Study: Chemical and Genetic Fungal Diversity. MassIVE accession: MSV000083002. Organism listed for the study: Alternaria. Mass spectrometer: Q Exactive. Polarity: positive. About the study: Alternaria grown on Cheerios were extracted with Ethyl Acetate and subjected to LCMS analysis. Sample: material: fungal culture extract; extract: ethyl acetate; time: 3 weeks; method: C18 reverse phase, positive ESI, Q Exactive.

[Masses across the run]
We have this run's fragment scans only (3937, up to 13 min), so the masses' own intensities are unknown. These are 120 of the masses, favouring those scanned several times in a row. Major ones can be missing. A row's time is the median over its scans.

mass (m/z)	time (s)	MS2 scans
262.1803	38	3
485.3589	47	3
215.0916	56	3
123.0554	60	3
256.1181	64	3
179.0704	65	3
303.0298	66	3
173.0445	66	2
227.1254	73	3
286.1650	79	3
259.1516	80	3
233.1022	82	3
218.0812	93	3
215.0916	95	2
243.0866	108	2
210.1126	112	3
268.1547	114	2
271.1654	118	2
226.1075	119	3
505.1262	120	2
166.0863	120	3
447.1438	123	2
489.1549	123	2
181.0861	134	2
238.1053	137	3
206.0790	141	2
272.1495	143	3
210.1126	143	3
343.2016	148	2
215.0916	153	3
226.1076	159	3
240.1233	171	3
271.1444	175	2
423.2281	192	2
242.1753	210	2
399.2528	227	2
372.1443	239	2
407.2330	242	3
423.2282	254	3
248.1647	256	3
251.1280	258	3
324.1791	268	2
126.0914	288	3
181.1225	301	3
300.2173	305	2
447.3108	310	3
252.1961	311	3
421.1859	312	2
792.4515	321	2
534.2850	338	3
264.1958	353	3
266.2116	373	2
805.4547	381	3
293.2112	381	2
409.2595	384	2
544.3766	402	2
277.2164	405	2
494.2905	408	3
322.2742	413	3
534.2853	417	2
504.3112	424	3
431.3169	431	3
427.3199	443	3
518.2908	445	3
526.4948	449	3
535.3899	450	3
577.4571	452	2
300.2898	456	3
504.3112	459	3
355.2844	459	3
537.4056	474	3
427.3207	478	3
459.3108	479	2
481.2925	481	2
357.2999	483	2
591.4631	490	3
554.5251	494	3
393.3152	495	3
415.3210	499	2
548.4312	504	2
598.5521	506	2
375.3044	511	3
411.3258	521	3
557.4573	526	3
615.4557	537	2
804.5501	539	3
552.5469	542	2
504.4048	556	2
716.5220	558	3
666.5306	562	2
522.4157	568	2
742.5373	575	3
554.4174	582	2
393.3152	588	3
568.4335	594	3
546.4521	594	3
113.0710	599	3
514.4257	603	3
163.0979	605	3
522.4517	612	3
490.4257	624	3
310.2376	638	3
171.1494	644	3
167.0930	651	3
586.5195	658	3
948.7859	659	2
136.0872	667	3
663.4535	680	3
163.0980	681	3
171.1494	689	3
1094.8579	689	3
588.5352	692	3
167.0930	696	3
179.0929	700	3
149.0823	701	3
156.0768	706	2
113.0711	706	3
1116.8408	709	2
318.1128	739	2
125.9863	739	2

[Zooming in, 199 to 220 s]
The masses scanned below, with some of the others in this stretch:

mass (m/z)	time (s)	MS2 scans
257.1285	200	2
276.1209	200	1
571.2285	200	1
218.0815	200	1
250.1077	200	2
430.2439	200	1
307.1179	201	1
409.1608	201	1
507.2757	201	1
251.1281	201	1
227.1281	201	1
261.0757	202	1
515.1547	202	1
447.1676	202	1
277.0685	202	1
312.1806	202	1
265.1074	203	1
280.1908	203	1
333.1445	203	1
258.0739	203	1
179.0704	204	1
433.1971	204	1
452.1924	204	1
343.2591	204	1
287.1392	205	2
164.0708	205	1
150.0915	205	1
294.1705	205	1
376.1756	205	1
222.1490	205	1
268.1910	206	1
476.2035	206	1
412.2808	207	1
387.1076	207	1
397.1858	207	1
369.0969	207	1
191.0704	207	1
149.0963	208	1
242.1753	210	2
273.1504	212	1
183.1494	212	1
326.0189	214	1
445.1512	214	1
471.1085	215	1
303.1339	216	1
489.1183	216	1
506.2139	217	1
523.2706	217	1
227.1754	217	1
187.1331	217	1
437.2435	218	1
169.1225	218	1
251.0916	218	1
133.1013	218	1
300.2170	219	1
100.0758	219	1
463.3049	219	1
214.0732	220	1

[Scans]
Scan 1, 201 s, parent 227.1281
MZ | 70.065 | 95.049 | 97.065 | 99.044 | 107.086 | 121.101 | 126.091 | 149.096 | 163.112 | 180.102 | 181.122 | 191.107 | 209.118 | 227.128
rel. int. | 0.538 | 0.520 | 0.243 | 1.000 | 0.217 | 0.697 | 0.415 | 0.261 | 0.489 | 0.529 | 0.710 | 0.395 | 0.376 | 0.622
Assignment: Losses from the precursor: H2O to 209.118, 2 H2O to 191.107, CH2O2 to 181.122, CH2O2 + H2O to 163.112. Small ions: 163.112 C11H15O+, 149.096 C10H13O+, 121.101 C9H13+, 107.086 C8H11+, 99.044 C5H7O2+, 97.065 C6H9O+, 95.049 C6H7O+, 70.065 C4H8N+. Possible markers: 70.065 (proline immonium).

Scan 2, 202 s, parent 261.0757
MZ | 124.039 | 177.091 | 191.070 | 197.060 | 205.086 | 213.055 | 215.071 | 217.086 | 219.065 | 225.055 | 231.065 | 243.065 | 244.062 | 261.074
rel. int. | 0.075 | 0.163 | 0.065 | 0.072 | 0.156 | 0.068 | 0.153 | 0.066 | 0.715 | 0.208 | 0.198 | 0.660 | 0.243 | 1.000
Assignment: Ion C14H13O5+, likely [M+H]+ of C14H12O5; structure open.
Peak formulas, by exact mass: 177.091 = C11H13O2+ loss of C3O3 | 191.070 = C11H11O3+ loss of C3H2O2 | 197.060 = C13H9O2+ loss of CH2O2 + H2O | 205.086 = C12H13O3+ loss of C2O2 | 213.055 = C13H9O3+ loss of CH4O2 | 215.071 = C13H11O3+ loss of CH2O2 | 217.086 = C13H13O3+ loss of CO2 | 219.065 = C12H11O4+ loss of C2H2O | 225.055 = C14H9O3+ loss of 2 H2O | 231.065 = C13H11O4+ loss of CH2O | 243.065 = C14H11O4+ loss of H2O | 261.074 = precursor

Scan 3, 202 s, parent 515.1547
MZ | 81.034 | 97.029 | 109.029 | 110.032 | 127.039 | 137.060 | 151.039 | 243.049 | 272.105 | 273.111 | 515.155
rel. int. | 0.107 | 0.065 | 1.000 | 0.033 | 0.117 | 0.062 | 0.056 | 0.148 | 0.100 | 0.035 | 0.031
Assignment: Small ions: 137.060 C8H9O2+, 127.039 C6H7O3+, 109.029 C6H5O2+, 97.029 C5H5O2+, 81.034 C5H5O+.

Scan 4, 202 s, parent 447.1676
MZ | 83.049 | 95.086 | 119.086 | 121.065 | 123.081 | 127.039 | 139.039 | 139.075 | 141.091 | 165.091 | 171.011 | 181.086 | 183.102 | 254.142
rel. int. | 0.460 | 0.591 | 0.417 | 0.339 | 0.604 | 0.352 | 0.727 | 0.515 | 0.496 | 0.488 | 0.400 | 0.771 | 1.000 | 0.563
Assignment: Tentative formulas, best first: C22H28N2O6P+, score 0.44. Small ions: 141.091 C8H13O2+, 139.075 C8H11O2+, 139.039 C7H7O3+, 127.039 C6H7O3+, 123.081 C8H11O+, 121.065 C8H9O+, 119.086 C9H11+, 95.086 C7H11+, 83.049 C5H7O+.

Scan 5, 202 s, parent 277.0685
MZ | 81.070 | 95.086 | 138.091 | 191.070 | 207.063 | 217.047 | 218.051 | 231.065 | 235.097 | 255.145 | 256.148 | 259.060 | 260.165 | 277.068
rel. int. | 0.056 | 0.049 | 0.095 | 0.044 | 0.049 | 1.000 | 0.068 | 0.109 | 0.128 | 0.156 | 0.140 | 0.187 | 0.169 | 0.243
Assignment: Best ion formula, uncertain: C12H14NaO6+.
Peak formulas, by exact mass: 81.070 = C6H9+ loss of C6H5NaO6 | 95.086 = C7H11+ loss of C5H3NaO6 | 191.070 = C11H11O3+ loss of CH3NaO3 | 207.063 = C9H12NaO4+ loss of C3H2O2 | 217.047 = C10H10NaO4+ loss of C2H4O2 | 277.068 = precursor

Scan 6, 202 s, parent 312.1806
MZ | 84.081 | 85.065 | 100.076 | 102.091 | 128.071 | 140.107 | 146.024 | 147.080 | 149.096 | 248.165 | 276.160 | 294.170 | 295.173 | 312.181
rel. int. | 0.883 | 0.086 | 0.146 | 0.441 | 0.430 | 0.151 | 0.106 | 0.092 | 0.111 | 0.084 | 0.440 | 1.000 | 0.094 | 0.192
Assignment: Composition C16H26NO5+; not identified further.
Peak formulas, by exact mass: 84.081 = C5H10N+ | 85.065 = C5H9O+ | 100.076 = C5H10NO+ | 102.091 = C5H12NO+ | 128.071 = C6H10NO2+ loss of C10H16O3 | 140.107 = C8H14NO+ loss of C8H12O4 | 147.080 = C10H11O+ loss of C6H15NO4 | 149.096 = C10H13O+ loss of C6H13NO4 | 248.165 = C15H22NO2+ loss of CH2O2 + H2O | 276.160 = C16H22NO3+ loss of 2 H2O | 294.170 = C16H24NO4+ loss of H2O | 312.181 = precursor

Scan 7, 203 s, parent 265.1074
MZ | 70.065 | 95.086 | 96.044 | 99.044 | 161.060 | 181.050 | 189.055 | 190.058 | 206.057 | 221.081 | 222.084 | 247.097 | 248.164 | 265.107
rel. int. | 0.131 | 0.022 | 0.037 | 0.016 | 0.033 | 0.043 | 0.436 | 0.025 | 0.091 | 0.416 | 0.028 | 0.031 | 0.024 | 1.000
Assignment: Small ions: 96.044 C5H6NO+, 95.086 C7H11+, 70.065 C4H8N+. Possible markers: 70.065 (proline immonium).

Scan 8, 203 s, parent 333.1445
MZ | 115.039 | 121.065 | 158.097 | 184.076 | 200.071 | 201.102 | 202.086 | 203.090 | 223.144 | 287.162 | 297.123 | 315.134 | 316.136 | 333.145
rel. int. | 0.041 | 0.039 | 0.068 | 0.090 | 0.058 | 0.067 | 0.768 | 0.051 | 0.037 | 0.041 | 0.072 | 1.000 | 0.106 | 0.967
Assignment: Level 4: C17H20N2O5 | [M+H]+.
Peak formulas, by exact mass: 115.039 = C5H7O3+ | 158.097 = C11H12N+ loss of C6H9NO5 | 184.076 = C12H10NO+ loss of C5H11NO4 | 200.071 = C12H10NO2+ loss of C5H11NO3 | 201.102 = C12H13N2O+ loss of C5H8O4 | 202.086 = C12H12NO2+ loss of C5H9NO3 | 297.123 = C17H17N2O3+ loss of 2 H2O | 315.134 = C17H19N2O4+ loss of H2O | 333.145 = precursor

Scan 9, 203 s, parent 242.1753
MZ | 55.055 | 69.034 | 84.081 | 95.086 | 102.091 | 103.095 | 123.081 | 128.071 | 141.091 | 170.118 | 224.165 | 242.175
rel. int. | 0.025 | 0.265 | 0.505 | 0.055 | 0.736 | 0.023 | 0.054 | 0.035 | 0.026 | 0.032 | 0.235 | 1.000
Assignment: Ion C13H24NO3+, likely [M+H]+ of C13H23NO3; structure open. Class: Pyrrolidines.
Peak formulas, by exact mass: 69.034 = C4H5O+ loss of C9H19NO2 | 84.081 = C5H10N+ loss of C8H14O3 | 95.086 = C7H11+ loss of C6H13NO3 | 102.091 = C5H12NO+ loss of C8H12O2 | 123.081 = C8H11O+ loss of C5H13NO2 | 128.071 = C6H10NO2+ loss of C7H14O | 170.118 = C9H16NO2+ loss of C4H8O | 224.165 = C13H22NO2+ loss of H2O | 242.175 = precursor

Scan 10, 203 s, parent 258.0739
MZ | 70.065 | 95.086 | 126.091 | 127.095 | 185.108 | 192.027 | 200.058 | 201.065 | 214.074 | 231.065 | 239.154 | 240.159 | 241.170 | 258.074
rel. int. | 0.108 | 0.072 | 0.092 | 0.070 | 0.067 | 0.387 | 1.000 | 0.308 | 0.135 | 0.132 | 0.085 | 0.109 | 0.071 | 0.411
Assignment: Composition C12H13NNaO4+; not identified further. Another ion of the same compound would help confirm this.

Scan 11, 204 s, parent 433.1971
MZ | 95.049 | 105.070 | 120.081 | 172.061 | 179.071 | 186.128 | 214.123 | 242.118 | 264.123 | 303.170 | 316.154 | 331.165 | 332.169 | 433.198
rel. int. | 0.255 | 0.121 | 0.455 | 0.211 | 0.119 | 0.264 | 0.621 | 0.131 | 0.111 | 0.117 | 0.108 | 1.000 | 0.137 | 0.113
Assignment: Best ion formula, uncertain: C22H29N2O7+.
Peak formulas, by exact mass: 95.049 = C6H7O+ | 105.070 = C8H9+ | 120.081 = C8H10N+ | 172.061 = C7H10NO4+ | 179.071 = C10H11O3+ | 186.128 = C13H16N+ | 214.123 = C14H16NO+ | 242.118 = C15H16NO2+ loss of C7H13NO5 | 264.123 = C14H18NO4+ loss of C8H11NO3 | 303.170 = C17H23N2O3+ loss of C5H6O4 | 316.154 = C18H22NO4+ loss of C4H7NO3 | 331.165 = C18H23N2O4+ loss of C4H6O3 | 433.198 = precursor

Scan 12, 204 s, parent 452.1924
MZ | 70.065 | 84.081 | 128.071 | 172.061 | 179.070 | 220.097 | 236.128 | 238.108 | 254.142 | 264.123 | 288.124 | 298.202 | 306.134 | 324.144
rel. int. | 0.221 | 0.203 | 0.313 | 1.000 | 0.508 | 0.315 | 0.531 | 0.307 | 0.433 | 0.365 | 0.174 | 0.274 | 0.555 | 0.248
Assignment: Tentative formulas, best first: C22H30NO9+, score 0.80; C23H34NO4S2+, score 0.15. Under C22H30NO9+: assigned product ions: 324.144 C16H22NO6+, 306.134 C16H20NO5+, 288.124 C16H18NO4+, 264.123 C14H18NO4+, 238.108 C12H16NO4+, 236.128 C13H18NO3+, 220.097 C12H14NO3+, 179.070 C10H11O3+, 172.061 C7H10NO4+, 128.071 C6H10NO2+, 84.081 C5H10N+, 70.065 C4H8N+. Losses from the precursor: C6H10O4 to 306.134.

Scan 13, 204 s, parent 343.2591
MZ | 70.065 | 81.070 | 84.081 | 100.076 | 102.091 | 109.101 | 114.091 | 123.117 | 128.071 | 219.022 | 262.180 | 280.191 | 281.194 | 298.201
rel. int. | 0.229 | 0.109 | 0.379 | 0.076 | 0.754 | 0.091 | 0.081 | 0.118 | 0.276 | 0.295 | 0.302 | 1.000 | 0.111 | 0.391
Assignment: Best ion formula, uncertain: C18H35N2O4+.
Peak formulas, by exact mass: 70.065 = C4H8N+ | 81.070 = C6H9+ | 84.081 = C5H10N+ | 100.076 = C5H10NO+ | 102.091 = C5H12NO+ | 109.101 = C8H13+ | 114.091 = C6H12NO+ | 123.117 = C9H15+ | 128.071 = C6H10NO2+ | 262.180 = C16H24NO2+ | 280.191 = C16H26NO3+ | 298.201 = C16H28NO4+ loss of C2H7N

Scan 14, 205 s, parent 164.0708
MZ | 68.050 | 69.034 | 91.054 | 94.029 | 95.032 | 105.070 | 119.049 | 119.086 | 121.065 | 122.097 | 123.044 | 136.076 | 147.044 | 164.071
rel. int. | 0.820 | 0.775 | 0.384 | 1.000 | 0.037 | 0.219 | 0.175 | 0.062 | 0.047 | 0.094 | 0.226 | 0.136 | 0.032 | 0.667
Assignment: Composition C9H10NO2+; not identified further.
Peak formulas, by exact mass: 68.050 = C4H6N+ loss of C5H4O2 | 69.034 = C4H5O+ loss of C5H5NO | 91.054 = C7H7+ loss of C2H3NO2 | 94.029 = C5H4NO+ loss of C4H6O | 105.070 = C8H9+ loss of CHNO2 | 119.049 = C8H7O+ loss of CH3NO | 121.065 = C8H9O+ loss of HNCO | 123.044 = C7H7O2+ loss of C2H3N | 136.076 = C8H10NO+ loss of CO | 164.071 = precursor

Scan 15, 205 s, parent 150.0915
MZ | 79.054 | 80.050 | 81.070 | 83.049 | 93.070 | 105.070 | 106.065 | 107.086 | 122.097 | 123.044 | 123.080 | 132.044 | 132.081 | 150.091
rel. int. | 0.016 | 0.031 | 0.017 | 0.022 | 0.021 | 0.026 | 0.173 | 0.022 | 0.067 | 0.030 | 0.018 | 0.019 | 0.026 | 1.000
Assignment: Composition C9H12NO+; not identified further.
Peak formulas, by exact mass: 79.054 = C6H7+ loss of C3H5NO | 80.050 = C5H6N+ loss of C4H6O | 81.070 = C6H9+ loss of C3H3NO | 83.049 = C5H7O+ loss of C4H5N | 93.070 = C7H9+ loss of C2H3NO | 105.070 = C8H9+ loss of CH3NO | 106.065 = C7H8N+ loss of C2H4O | 107.086 = C8H11+ loss of HNCO | 122.097 = C8H12N+ loss of CO | 123.080 = C8H11O+ loss of HCN | 132.081 = C9H10N+ loss of H2O | 150.091 = precursor

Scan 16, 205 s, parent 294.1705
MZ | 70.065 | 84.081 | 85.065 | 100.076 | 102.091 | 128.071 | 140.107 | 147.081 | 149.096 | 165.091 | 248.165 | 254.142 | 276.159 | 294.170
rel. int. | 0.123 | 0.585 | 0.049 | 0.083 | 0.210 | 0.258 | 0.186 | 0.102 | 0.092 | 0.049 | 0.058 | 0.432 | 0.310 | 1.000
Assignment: Composition C16H24NO4+; not identified further.
Peak formulas, by exact mass: 70.065 = C4H8N+ | 84.081 = C5H10N+ | 85.065 = C5H9O+ | 100.076 = C5H10NO+ loss of C11H14O3 | 102.091 = C5H12NO+ loss of C11H12O3 | 128.071 = C6H10NO2+ loss of C10H14O2 | 140.107 = C8H14NO+ loss of C8H10O3 | 147.081 = C10H11O+ loss of C6H13NO3 | 149.096 = C10H13O+ loss of C6H11NO3 | 165.091 = C10H13O2+ loss of C6H11NO2 | 248.165 = C15H22NO2+ loss of CH2O2 | 276.159 = C16H22NO3+ loss of H2O | 294.170 = precursor

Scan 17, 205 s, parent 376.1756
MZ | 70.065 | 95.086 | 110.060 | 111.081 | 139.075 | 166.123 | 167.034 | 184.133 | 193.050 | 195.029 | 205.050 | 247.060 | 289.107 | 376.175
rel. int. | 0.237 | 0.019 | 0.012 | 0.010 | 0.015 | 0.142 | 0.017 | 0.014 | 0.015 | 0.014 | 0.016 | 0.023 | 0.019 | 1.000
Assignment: Ion C20H26NO6+, likely [M+H]+ of C20H25NO6; structure open.
Peak formulas, by exact mass: 70.065 = C4H8N+ | 95.086 = C7H11+ | 110.060 = C6H8NO+ | 111.081 = C7H11O+ | 139.075 = C8H11O2+ | 166.123 = C10H16NO+ | 167.034 = C8H7O4+ | 184.133 = C10H18NO2+ loss of C10H8O4 | 193.050 = C10H9O4+ loss of C10H17NO2 | 195.029 = C9H7O5+ loss of C11H19NO | 205.050 = C11H9O4+ loss of C9H17NO2 | 247.060 = C13H11O5+ loss of C7H15NO | 289.107 = C16H17O5+ loss of C4H9NO | 376.175 = precursor

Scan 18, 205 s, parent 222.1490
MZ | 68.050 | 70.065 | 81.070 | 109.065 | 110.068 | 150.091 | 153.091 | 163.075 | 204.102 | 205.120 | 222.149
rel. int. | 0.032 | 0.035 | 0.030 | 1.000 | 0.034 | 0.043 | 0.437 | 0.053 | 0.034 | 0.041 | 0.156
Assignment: Composition C13H20NO2+; not identified further.
Peak formulas, by exact mass: 109.065 = C7H9O+ loss of C6H11NO | 150.091 = C9H12NO+ loss of C4H8O | 153.091 = C9H13O2+ loss of C4H7N | 163.075 = C10H11O2+ loss of C3H9N | 222.149 = precursor

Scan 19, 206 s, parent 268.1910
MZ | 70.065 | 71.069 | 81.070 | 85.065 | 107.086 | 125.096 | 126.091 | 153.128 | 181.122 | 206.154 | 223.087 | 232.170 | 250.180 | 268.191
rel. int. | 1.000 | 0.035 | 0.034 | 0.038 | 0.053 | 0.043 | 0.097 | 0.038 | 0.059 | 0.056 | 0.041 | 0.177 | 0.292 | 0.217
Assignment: Level 3: related to *N1C=CCC1 with * = one 11:1;O3 acyl chain, with -O (-15.9949 Da). Formula C15H25NO3, [M+H]+. Suggests one oxygen fewer (a deoxy form). The link is tentative.
Peak formulas, by exact mass: 70.065 = C4H8N+ loss of C11H18O3 | 81.070 = C6H9+ loss of C9H17NO3 | 107.086 = C8H11+ loss of C7H15NO3 | 125.096 = C8H13O+ loss of C7H13NO2 | 126.091 = C7H12NO+ loss of C8H14O2 | 181.122 = C11H17O2+ loss of C4H9NO | 206.154 = C13H20NO+ loss of C2H6O2 | 232.170 = C15H22NO+ loss of 2 H2O | 250.180 = C15H24NO2+ loss of H2O | 268.191 = precursor

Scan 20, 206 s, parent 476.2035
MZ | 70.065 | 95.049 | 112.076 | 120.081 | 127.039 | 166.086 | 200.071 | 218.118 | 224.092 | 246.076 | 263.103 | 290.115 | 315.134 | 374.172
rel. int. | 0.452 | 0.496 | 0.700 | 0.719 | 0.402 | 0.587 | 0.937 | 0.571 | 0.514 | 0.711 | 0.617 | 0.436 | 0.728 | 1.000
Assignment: Tentative formulas, best first: C23H30N3O8+, score 0.10. Small ions: 166.086 C9H12NO2+, 127.039 C6H7O3+, 120.081 C8H10N+, 112.076 C6H10NO+, 95.049 C6H7O+, 70.065 C4H8N+. Possible markers: 120.081 (phenylalanine immonium), 70.065 (proline immonium).

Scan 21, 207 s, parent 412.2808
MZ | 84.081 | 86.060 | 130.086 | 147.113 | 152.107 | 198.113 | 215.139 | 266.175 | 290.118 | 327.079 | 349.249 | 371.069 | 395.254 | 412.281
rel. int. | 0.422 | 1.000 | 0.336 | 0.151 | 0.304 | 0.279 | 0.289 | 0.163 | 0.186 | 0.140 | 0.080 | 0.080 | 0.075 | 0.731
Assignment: Ion C21H38N3O5+, likely [M+H]+ of C21H37N3O5; structure open.
Peak formulas, by exact mass: 84.081 = C5H10N+ | 86.060 = C4H8NO+ | 130.086 = C6H12NO2+ | 147.113 = C6H15N2O2+ | 152.107 = C9H14NO+ | 198.113 = C10H16NO3+ | 215.139 = C10H19N2O3+ loss of C11H19NO2 | 266.175 = C15H24NO3+ loss of C6H14N2O2 | 349.249 = C20H33N2O3+ loss of CH5NO2 | 395.254 = C21H35N2O5+ loss of NH3 | 412.281 = precursor

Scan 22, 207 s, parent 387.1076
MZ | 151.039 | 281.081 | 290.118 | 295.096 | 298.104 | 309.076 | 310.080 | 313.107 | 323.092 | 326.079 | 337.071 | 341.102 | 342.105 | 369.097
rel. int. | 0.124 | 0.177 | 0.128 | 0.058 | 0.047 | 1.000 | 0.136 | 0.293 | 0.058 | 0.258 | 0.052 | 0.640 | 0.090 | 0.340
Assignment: Ion C20H19O8+, likely [M+H]+ of C20H18O8; structure open.
Peak formulas, by exact mass: 151.039 = C8H7O3+ | 281.081 = C17H13O4+ loss of C3H6O4 | 295.096 = C18H15O4+ loss of C2H4O4 | 309.076 = C18H13O5+ loss of C2H6O3 | 313.107 = C18H17O5+ loss of C2H2O3 | 323.092 = C19H15O5+ loss of CH2O2 + H2O | 326.079 = C18H14O6+• | 337.071 = C19H13O6+ | 341.102 = C19H17O6+ loss of CH2O2 | 369.097 = C20H17O7+ loss of H2O

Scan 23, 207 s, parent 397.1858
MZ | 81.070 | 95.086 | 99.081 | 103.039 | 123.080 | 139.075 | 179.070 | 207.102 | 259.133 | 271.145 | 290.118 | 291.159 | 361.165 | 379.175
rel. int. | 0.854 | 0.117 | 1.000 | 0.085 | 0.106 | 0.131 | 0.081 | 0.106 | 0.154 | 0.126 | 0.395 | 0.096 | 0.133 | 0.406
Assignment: Ion C20H29O8+, likely [M+H]+ of C20H28O8; structure open.
Peak formulas, by exact mass: 81.070 = C6H9+ | 95.086 = C7H11+ | 99.081 = C6H11O+ | 103.039 = C4H7O3+ | 123.080 = C8H11O+ | 139.075 = C8H11O2+ | 179.070 = C10H11O3+ | 207.102 = C12H15O3+ loss of C8H14O5 | 259.133 = C16H19O3+ loss of C4H10O5 | 291.159 = C17H23O4+ loss of C3H6O4 | 361.165 = C20H25O6+ loss of 2 H2O | 379.175 = C20H27O7+ loss of H2O

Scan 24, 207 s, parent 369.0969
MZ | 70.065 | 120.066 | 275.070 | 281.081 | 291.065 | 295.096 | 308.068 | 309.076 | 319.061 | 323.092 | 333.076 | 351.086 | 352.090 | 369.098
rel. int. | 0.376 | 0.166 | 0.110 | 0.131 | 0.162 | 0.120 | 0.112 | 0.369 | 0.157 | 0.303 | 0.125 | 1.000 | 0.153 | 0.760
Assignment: Elutes with scan 22, and together they fit one molecule, C20H18O8, as [M+H]+ there and [M+H-H2O]+ here. Without that clue: Tentative formulas, best first: C12H21N2O9S+, score 0.08. Losses from the precursor: H2O to 351.086, 2 H2O to 333.076, CH2O2 to 323.092, C2H4O2 to 309.076. Small ions: 120.066 C4H10NO3+, 70.065 C4H8N+. Possible markers: 70.065 (proline immonium).

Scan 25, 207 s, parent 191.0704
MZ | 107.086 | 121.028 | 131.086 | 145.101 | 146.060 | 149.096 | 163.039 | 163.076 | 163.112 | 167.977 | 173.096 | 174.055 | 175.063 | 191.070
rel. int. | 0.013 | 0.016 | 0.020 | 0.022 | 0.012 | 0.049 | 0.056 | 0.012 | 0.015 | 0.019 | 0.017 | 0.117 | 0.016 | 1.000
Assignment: Best ion formula, uncertain: C11H11O3+. Possibly formed in the source.

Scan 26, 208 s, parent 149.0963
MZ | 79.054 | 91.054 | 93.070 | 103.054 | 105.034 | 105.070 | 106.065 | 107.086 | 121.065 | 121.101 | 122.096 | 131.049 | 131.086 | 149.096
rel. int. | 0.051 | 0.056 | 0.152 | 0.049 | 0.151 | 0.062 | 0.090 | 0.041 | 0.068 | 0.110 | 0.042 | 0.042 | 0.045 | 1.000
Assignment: Composition C10H13O+; not identified further.
Peak formulas, by exact mass: 79.054 = C6H7+ loss of C4H6O | 91.054 = C7H7+ loss of C3H6O | 93.070 = C7H9+ loss of C3H4O | 103.054 = C8H7+ loss of C2H6O | 105.034 = C7H5O+ loss of C3H8 | 105.070 = C8H9+ loss of C2H4O | 107.086 = C8H11+ loss of C2H2O | 121.065 = C8H9O+ loss of C2H4 | 121.101 = C9H13+ loss of CO | 131.086 = C10H11+ loss of H2O | 149.096 = precursor

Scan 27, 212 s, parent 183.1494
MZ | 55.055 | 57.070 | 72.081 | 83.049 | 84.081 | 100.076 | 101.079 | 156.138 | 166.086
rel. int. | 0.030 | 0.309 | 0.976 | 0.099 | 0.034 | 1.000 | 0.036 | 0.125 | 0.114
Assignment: Composition C10H19N2O+; not identified further.
Peak formulas, by exact mass: 57.070 = C4H9+ loss of C6H10N2O | 72.081 = C4H10N+ loss of C6H9NO | 83.049 = C5H7O+ loss of C5H12N2 | 100.076 = C5H10NO+ loss of C5H9N | 156.138 = C9H18NO+ loss of HCN

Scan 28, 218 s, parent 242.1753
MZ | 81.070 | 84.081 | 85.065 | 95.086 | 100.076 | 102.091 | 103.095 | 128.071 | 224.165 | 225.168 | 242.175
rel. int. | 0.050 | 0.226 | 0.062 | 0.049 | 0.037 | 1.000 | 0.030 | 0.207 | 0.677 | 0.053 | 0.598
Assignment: Ion C13H24NO3+, likely [M+H]+ of C13H23NO3; structure open.
Peak formulas, by exact mass: 81.070 = C6H9+ loss of C7H15NO3 | 84.081 = C5H10N+ loss of C8H14O3 | 85.065 = C5H9O+ loss of C8H15NO2 | 95.086 = C7H11+ loss of C6H13NO3 | 102.091 = C5H12NO+ loss of C8H12O2 | 128.071 = C6H10NO2+ loss of C7H14O | 224.165 = C13H22NO2+ loss of H2O | 242.175 = precursor

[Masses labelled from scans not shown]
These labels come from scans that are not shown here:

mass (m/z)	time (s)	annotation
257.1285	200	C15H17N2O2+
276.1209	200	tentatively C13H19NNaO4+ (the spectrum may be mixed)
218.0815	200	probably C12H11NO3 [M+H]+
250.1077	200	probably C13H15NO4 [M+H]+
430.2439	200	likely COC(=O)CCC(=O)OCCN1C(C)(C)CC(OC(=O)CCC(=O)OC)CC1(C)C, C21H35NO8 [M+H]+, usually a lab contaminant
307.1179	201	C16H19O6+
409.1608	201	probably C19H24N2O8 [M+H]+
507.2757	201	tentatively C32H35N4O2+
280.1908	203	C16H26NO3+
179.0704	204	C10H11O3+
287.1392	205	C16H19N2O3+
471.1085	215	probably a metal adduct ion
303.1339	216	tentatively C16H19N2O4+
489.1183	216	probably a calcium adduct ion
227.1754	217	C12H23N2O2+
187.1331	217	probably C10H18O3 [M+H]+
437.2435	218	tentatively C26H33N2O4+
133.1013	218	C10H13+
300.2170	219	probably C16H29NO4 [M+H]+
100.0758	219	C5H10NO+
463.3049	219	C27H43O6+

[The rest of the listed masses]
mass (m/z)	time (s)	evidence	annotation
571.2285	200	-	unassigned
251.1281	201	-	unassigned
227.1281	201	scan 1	unassigned
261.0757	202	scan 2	probably C14H12O5 [M+H]+
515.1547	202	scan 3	unassigned
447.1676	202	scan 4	unassigned
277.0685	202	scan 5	tentatively C12H14NaO6+
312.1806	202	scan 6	C16H26NO5+
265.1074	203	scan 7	unassigned
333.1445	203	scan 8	probably C17H20N2O5 [M+H]+
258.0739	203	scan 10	probably C12H13NNaO4+
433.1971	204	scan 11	tentatively C22H29N2O7+
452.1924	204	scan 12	unassigned
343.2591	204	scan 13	tentatively C18H35N2O4+
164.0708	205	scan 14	C9H10NO2+
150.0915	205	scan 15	C9H12NO+
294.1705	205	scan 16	C16H24NO4+
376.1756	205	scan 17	probably C20H25NO6 [M+H]+
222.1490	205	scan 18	C13H20NO2+
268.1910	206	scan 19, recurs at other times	probably C15H25NO3 [M+H]+ (perhaps background, or a peak's tail)
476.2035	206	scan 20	unassigned
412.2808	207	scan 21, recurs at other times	probably C21H37N3O5 [M+H]+ (perhaps background, or a peak's tail)
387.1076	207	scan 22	probably C20H18O8 [M+H]+
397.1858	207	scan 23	probably C20H28O8 [M+H]+
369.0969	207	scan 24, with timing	probably [M+H-H2O]+ of the molecule that gives 387.1076 (C20H18O8)
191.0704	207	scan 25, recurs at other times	tentatively C11H11O3+ (perhaps background, or a peak's tail)
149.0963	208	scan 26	C10H13O+
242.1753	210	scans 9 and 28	probably C13H23NO3 [M+H]+
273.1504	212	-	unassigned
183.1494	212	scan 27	C10H19N2O+
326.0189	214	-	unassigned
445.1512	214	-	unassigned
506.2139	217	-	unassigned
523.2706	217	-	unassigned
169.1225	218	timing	probably [M+H-H2O]+ of the molecule that gives 187.1331 (C10H18O3)
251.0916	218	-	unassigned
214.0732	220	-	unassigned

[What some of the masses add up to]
- At 207 s, 2 masses probably come from one molecule, C20H18O8: 387.1076 [M+H]+ and 369.0969 [M+H-H2O]+.
- At 217 s, 2 masses probably come from one molecule, C10H18O3: 187.1331 [M+H]+ and 169.1225 [M+H-H2O]+.